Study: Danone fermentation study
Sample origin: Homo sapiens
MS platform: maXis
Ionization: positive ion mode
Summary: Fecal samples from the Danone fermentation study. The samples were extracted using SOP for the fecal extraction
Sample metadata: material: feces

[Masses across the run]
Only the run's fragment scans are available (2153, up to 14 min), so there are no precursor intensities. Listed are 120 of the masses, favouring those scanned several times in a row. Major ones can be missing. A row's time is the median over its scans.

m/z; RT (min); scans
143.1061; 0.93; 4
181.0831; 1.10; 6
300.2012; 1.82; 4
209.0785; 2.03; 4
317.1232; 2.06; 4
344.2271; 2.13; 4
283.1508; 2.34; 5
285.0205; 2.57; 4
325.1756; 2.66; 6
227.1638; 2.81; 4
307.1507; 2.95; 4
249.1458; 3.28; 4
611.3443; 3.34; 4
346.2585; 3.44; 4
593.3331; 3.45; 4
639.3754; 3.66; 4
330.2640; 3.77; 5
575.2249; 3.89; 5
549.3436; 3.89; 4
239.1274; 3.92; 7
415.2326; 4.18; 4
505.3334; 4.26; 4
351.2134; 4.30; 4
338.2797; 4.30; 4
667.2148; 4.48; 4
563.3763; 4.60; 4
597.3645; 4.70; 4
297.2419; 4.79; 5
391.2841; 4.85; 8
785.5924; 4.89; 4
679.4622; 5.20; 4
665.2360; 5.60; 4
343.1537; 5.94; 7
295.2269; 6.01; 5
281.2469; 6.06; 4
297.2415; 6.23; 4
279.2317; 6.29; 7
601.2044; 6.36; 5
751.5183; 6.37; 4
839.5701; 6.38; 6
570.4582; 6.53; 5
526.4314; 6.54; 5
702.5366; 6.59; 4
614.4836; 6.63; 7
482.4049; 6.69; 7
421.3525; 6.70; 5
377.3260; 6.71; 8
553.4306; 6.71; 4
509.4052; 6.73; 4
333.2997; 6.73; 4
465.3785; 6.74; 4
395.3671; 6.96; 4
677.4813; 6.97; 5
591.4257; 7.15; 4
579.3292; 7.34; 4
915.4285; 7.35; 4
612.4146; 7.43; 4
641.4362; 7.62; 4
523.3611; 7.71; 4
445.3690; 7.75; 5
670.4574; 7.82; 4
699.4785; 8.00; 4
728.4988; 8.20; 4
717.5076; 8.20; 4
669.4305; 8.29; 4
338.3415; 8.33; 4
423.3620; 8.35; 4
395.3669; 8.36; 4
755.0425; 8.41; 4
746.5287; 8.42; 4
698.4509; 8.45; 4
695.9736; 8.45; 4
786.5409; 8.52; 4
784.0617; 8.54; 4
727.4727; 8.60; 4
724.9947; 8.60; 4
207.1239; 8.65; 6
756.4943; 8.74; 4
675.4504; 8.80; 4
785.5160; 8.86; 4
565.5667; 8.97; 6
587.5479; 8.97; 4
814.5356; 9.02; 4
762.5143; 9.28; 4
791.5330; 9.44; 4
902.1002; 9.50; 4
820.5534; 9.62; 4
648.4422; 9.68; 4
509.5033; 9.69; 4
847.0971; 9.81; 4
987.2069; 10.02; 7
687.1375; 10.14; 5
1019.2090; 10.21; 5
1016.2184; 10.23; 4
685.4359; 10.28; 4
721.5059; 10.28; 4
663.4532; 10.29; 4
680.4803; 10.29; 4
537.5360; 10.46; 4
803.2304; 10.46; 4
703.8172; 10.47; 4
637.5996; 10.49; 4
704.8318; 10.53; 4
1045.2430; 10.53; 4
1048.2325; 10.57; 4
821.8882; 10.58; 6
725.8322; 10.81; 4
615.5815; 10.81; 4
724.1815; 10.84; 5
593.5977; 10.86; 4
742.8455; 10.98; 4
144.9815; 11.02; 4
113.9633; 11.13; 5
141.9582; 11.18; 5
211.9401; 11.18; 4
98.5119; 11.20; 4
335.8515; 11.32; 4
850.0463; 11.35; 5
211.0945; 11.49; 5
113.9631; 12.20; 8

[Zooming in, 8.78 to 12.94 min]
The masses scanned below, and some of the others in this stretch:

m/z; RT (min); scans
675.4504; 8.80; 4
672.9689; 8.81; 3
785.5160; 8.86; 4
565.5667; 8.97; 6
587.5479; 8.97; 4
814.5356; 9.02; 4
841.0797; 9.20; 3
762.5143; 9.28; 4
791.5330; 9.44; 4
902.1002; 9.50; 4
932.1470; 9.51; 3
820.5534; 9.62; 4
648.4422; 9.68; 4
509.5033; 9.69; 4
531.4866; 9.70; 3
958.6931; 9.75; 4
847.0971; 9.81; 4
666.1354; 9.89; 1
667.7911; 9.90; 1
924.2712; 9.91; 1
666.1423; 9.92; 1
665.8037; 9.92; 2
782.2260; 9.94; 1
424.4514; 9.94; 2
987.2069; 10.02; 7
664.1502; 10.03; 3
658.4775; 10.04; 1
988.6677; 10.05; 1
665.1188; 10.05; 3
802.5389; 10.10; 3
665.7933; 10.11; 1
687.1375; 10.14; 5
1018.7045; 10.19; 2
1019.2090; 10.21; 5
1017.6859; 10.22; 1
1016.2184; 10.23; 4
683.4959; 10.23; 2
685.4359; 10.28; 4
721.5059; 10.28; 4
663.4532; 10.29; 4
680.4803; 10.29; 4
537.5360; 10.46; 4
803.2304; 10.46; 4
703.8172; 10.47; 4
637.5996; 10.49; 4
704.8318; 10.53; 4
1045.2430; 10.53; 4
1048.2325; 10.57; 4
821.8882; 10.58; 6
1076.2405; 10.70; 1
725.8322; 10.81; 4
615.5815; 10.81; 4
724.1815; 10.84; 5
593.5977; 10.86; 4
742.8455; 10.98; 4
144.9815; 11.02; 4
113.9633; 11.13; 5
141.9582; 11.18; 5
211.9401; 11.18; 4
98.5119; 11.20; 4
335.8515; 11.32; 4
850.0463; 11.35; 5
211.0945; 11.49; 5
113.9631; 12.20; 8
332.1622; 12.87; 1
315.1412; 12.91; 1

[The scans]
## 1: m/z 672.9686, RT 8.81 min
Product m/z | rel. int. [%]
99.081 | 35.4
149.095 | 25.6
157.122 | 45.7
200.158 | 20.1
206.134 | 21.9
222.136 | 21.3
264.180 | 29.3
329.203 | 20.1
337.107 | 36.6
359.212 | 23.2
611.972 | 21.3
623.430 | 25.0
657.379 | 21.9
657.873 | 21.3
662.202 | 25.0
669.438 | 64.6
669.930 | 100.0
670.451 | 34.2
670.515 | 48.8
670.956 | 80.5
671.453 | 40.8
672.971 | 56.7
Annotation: Fragments with one fitting formula: 157.122 C9H17O2+.

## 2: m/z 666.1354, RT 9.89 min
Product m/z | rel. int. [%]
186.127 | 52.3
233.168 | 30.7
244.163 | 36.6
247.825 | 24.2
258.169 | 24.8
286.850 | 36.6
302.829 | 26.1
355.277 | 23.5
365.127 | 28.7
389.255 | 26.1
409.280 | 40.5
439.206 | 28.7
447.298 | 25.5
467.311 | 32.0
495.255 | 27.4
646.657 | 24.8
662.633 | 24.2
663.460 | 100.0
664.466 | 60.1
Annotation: Reads as inorganic or metal-containing ion. This scan alone may not settle the call. Estimated probability 0.71.

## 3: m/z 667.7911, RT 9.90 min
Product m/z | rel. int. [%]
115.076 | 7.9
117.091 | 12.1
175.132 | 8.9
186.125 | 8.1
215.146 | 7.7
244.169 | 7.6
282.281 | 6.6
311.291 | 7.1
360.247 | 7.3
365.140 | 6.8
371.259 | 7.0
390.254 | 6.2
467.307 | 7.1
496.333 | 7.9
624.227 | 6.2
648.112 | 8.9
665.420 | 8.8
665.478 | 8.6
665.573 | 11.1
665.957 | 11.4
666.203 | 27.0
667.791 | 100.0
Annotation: Reads as inorganic or metal-containing ion. This scan alone may not settle the call. Estimated probability 0.78.

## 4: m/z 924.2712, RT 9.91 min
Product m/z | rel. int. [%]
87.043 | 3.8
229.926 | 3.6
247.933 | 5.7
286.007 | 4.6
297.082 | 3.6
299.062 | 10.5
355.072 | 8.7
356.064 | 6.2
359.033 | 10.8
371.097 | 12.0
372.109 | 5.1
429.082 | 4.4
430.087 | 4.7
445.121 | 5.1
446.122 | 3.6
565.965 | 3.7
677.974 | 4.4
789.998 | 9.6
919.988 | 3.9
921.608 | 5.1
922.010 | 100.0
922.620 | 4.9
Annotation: Reads as siloxane background ion. This scan alone may not settle the call. Estimated probability 0.93.

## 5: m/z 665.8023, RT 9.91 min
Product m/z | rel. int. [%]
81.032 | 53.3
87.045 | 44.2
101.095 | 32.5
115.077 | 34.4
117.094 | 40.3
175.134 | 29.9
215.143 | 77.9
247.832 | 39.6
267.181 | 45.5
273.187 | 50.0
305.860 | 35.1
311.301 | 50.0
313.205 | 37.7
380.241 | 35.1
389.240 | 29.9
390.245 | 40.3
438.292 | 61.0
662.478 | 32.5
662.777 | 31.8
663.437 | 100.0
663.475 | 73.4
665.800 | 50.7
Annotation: Reads as inorganic or metal-containing ion. This scan alone may not settle the call. Estimated probability 0.76.

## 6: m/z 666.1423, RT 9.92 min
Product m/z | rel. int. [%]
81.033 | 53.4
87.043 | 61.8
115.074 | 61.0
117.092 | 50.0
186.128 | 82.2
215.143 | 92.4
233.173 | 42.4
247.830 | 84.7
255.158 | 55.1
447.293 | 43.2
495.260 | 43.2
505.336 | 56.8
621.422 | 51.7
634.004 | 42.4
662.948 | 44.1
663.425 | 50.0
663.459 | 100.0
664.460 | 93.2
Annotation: Reads as inorganic or metal-containing ion. This scan alone may not settle the call. Estimated probability 0.78.

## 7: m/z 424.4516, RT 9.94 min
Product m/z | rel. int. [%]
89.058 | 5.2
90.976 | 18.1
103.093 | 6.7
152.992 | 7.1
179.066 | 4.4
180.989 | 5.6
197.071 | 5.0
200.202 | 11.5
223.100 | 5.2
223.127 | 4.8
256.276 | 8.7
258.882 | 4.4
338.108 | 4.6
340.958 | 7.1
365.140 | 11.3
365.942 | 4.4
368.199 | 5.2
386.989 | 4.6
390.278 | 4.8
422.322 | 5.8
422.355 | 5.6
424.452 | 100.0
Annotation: Best ion formula, uncertain: C28H58NO+. This scan alone may not settle the call.

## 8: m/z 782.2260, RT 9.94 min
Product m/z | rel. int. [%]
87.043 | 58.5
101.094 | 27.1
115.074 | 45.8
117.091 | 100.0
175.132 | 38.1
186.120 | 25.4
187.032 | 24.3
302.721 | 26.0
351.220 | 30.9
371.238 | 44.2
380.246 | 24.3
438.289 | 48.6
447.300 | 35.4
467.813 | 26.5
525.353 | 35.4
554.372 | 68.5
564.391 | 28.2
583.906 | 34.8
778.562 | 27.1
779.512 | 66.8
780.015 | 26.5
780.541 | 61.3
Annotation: Fragments with one fitting formula: 117.091 C6H13O2+, 87.043 C4H7O2+.

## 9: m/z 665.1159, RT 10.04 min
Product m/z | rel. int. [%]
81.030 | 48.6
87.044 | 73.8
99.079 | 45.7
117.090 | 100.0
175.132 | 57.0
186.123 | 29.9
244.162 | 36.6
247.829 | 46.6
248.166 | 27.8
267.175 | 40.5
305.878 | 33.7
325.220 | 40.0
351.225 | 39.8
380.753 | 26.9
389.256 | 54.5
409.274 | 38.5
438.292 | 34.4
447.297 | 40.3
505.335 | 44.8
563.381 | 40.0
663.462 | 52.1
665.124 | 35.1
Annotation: Fragments with one fitting formula: 87.044 C4H7O2+.

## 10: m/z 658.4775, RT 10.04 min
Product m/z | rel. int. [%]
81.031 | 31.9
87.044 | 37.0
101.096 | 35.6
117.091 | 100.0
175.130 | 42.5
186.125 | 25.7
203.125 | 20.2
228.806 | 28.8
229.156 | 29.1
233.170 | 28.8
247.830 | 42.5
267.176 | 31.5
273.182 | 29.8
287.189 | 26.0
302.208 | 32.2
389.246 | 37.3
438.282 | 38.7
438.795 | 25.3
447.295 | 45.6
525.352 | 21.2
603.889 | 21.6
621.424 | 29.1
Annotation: Fragments with one fitting formula: 117.091 C6H13O2+, 101.096 C6H13O+, 87.044 C4H7O2+.

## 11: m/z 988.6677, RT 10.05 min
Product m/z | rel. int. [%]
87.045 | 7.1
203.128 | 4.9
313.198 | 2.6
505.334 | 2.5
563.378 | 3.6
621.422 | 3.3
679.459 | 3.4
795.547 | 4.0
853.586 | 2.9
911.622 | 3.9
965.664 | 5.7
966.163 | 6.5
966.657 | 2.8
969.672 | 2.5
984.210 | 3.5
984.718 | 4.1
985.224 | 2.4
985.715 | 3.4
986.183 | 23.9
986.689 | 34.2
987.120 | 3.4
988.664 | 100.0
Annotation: Fragments with one fitting formula: 87.045 C4H7O2+.

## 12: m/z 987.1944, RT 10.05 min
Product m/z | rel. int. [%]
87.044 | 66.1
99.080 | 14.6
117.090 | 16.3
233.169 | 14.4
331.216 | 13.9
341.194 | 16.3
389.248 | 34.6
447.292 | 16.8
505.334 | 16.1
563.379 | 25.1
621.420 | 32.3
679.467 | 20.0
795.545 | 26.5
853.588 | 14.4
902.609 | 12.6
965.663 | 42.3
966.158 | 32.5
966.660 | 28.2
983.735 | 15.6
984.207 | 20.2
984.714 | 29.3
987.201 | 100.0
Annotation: Fragments with one fitting formula: 87.044 C4H7O2+.

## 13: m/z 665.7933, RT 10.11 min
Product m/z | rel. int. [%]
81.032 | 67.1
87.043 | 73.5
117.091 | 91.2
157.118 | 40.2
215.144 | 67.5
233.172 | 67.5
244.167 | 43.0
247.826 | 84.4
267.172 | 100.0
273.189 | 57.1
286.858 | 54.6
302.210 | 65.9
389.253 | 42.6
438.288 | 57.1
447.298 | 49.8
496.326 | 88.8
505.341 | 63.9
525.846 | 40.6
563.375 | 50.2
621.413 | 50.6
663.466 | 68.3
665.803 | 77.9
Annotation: Reads as inorganic or metal-containing ion. This scan alone may not settle the call. Estimated probability 0.55.

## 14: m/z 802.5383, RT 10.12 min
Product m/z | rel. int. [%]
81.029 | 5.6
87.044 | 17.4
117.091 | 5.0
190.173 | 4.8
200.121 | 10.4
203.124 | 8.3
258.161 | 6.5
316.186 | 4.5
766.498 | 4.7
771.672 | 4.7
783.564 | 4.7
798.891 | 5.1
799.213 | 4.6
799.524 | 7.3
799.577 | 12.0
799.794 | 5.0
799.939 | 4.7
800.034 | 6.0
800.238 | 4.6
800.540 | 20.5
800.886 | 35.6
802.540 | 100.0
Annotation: Fragments with one fitting formula: 117.091 C6H13O2+, 87.044 C4H7O2+.

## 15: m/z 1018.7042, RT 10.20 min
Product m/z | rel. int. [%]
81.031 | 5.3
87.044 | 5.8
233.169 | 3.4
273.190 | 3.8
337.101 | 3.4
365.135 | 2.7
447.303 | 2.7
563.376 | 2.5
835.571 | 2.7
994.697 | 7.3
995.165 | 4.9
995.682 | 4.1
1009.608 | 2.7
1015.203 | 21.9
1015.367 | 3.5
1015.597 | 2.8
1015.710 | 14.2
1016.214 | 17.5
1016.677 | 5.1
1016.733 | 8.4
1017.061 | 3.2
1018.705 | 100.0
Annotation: Fragments with one fitting formula: 87.044 C4H7O2+.

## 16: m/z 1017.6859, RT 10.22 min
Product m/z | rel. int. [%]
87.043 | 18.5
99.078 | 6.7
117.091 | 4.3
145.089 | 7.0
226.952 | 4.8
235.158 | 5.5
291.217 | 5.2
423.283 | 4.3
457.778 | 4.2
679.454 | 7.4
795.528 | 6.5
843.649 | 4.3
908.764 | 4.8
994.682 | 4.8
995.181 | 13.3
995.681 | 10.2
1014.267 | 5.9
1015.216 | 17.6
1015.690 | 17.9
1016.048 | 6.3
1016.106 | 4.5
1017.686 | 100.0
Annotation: Best ion formula, uncertain: C58H97O14+.

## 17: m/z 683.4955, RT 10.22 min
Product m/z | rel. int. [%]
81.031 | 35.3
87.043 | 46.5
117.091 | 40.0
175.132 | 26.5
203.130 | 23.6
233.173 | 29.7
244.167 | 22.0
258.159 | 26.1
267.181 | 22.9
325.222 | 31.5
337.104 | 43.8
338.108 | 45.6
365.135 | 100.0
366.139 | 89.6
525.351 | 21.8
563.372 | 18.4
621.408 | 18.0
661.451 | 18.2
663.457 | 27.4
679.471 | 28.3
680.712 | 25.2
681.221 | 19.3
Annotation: Fragments with one fitting formula: 117.091 C6H13O2+, 87.043 C4H7O2+.

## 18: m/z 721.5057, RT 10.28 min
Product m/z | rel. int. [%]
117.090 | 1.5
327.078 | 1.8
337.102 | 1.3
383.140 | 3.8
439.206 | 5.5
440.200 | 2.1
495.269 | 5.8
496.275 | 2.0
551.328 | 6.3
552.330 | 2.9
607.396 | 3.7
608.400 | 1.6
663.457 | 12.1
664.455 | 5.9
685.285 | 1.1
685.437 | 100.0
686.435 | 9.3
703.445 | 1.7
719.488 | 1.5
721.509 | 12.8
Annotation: Best ion formula, uncertain: C44H70N2O4P+. This ion alone may not settle the call. Some main peaks are unassigned, so the spectrum may be mixed.

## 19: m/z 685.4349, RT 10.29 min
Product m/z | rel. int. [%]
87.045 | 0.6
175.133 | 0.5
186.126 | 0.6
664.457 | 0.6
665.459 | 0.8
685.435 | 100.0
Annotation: Best ion formula, uncertain: C42H63NaO4P+. This ion alone may not settle the call.

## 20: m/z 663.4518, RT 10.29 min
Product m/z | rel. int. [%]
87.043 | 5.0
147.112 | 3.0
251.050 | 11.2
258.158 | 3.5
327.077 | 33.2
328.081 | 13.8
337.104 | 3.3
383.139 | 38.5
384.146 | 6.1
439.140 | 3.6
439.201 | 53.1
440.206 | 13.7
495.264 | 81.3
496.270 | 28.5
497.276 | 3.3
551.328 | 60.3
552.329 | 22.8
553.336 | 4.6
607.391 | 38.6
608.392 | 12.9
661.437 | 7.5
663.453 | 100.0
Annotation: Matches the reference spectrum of Tris(2,4-di-tert-butylphenyl)phosphate. Formula C42H63O4P, ion [M+H]+, structure CC(C)(C)c1ccc(OP(=O)(Oc2ccc(C(C)(C)C)cc2C(C)(C)C)Oc2ccc(C(C)(C)C)cc2C(C)(C)C)c(C(C)(C)C)c1.
Fragment ions: 663.453 C42H64O4P+ precursor; 607.391 C38H56O4P+ loss of C4H8; 551.328 C34H48O4P+; 495.264 C30H40O4P+; 439.201 C26H32O4P+; 383.139 C22H24O4P+; 327.077 C18H16O4P+

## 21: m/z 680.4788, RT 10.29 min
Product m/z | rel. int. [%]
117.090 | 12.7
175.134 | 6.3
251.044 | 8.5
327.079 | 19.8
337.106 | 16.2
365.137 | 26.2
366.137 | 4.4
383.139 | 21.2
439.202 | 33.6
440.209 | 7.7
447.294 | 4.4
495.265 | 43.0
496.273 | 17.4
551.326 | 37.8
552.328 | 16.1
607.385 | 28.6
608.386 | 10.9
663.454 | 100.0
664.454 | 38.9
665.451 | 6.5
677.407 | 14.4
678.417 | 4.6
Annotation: Appears at about the same time as scan 20, and the two masses fit one molecule, C42H63O4P, as [M+H]+ there and [M+NH4]+ here. Likely Tris(2,4-di-tert-butylphenyl)phosphate, CC(C)(C)c1ccc(OP(=O)(Oc2ccc(C(C)(C)C)cc2C(C)(C)C)Oc2ccc(C(C)(C)C)cc2C(C)(C)C)c(C(C)(C)C)c1 (C42H63O4P, [M+NH4]+). Estimated probability 0.75.
Fragment ions: 663.454 C42H64O4P+ loss of NH3; 551.326 C34H48O4P+; 496.273 C30H41O4P+•; 495.265 C30H40O4P+; 439.202 C26H32O4P+; 383.139 C22H24O4P+
Ranked candidates for C42H63O4P [M+NH4]+: Tris(2,4-di-tert-butylphenyl)phosphate, CC(C)(C)c1ccc(OP(=O)(Oc2ccc(C(C)(C)C)cc2C(C)(C)C)Oc2ccc(C(C)(C)C)cc2C(C)(C)C)c(C(C)(C)C)c1 75%; none of these 25%

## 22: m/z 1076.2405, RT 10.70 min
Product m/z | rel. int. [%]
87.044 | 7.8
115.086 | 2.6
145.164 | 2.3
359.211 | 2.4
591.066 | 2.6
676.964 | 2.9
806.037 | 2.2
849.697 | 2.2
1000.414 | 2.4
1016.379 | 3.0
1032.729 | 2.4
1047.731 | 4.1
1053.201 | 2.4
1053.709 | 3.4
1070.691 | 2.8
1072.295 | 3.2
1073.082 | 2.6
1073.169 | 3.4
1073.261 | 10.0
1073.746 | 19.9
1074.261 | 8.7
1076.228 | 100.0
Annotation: Fragments with one fitting formula: 115.086 C5H11N2O+, 87.044 C4H7O2+.

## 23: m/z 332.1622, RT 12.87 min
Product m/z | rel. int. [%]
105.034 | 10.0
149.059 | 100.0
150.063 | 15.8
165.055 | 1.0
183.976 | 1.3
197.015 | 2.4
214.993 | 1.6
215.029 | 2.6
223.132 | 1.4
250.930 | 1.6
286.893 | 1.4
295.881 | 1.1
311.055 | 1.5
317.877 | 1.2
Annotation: Candidate ion formulas, none certain: C15H27NO5P+, score 0.32.

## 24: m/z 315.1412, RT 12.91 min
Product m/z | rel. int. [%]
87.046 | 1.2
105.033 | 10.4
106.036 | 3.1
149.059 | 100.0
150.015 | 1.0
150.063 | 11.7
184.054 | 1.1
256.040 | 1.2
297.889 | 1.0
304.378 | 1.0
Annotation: Candidate ion formulas, none certain: C13H24NaO7+, score 0.15.

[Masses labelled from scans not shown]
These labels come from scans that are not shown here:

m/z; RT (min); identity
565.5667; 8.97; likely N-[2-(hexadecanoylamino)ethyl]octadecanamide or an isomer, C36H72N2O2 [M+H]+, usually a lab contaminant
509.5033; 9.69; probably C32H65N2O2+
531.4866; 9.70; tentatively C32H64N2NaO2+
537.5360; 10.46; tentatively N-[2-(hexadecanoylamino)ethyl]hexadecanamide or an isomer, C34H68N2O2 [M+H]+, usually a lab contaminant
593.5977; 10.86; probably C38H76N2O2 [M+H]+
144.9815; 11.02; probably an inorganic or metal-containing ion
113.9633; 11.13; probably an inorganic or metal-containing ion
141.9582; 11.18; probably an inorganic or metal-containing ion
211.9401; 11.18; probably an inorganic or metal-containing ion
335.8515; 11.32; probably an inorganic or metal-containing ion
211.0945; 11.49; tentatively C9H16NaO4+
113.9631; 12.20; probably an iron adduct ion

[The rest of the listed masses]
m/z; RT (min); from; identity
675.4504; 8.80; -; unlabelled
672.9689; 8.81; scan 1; unlabelled
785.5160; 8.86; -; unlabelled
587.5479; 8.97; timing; probably [M+Na]+ of the molecule that gives 565.5667 (likely N-[2-(hexadecanoylamino)ethyl]octadecanamide or an isomer), usually a lab contaminant
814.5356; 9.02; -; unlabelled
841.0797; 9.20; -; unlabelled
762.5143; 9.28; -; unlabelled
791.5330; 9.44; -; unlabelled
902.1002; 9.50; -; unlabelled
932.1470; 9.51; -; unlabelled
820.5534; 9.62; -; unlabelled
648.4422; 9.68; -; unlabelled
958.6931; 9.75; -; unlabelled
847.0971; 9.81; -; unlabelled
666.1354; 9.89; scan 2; probably an inorganic or metal-containing ion
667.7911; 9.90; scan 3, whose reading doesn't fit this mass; unlabelled
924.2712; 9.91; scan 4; probably a siloxane background ion
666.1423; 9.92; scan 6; probably an inorganic or metal-containing ion
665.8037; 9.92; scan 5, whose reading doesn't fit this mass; unlabelled
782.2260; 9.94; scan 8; unlabelled
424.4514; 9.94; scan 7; tentatively C28H58NO+
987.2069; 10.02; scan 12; unlabelled
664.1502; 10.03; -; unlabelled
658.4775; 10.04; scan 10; unlabelled
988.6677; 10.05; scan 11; unlabelled
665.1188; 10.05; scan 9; unlabelled
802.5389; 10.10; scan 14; unlabelled
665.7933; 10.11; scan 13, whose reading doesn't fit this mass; unlabelled
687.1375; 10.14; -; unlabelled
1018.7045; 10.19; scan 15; unlabelled
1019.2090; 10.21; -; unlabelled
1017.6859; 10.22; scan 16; tentatively C58H97O14+
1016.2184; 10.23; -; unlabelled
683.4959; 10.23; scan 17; unlabelled
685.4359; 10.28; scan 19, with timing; probably [M+Na]+ of the molecule that gives 663.4532 (putatively Tris(2,4-di-tert-butylphenyl)phosphate), usually a lab contaminant
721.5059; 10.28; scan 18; tentatively C44H70N2O4P+ (the spectrum may be mixed)
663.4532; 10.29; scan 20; putatively Tris(2,4-di-tert-butylphenyl)phosphate, C42H63O4P [M+H]+, usually a lab contaminant
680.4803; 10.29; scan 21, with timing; probably [M+NH4]+ of the molecule that gives 663.4532 (putatively Tris(2,4-di-tert-butylphenyl)phosphate), usually a lab contaminant
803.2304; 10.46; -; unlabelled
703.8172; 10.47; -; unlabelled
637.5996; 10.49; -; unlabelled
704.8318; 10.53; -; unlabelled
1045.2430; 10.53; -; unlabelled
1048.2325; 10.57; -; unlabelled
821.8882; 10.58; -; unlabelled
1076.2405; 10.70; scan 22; unlabelled
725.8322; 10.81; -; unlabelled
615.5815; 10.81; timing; probably [M+Na]+ of the molecule that gives 593.5977 (C38H76N2O2)
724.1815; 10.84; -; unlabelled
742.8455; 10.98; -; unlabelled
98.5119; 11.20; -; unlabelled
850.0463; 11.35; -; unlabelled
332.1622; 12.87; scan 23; unlabelled
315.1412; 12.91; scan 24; unlabelled

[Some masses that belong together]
- At 8.97 min, 2 masses probably come from one molecule, likely N-[2-(hexadecanoylamino)ethyl]octadecanamide or an isomer (C36H72N2O2), usually a lab contaminant: 565.5667 [M+H]+ and 587.5479 [M+Na]+.
- At 10.29 min, 3 masses probably come from one molecule, putatively Tris(2,4-di-tert-butylphenyl)phosphate (C42H63O4P), usually a lab contaminant: 663.4532 [M+H]+, 685.4359 [M+Na]+ and 680.4803 [M+NH4]+.
- At 10.86 min, 2 masses probably come from one molecule, C38H76N2O2: 593.5977 [M+H]+ and 615.5815 [M+Na]+.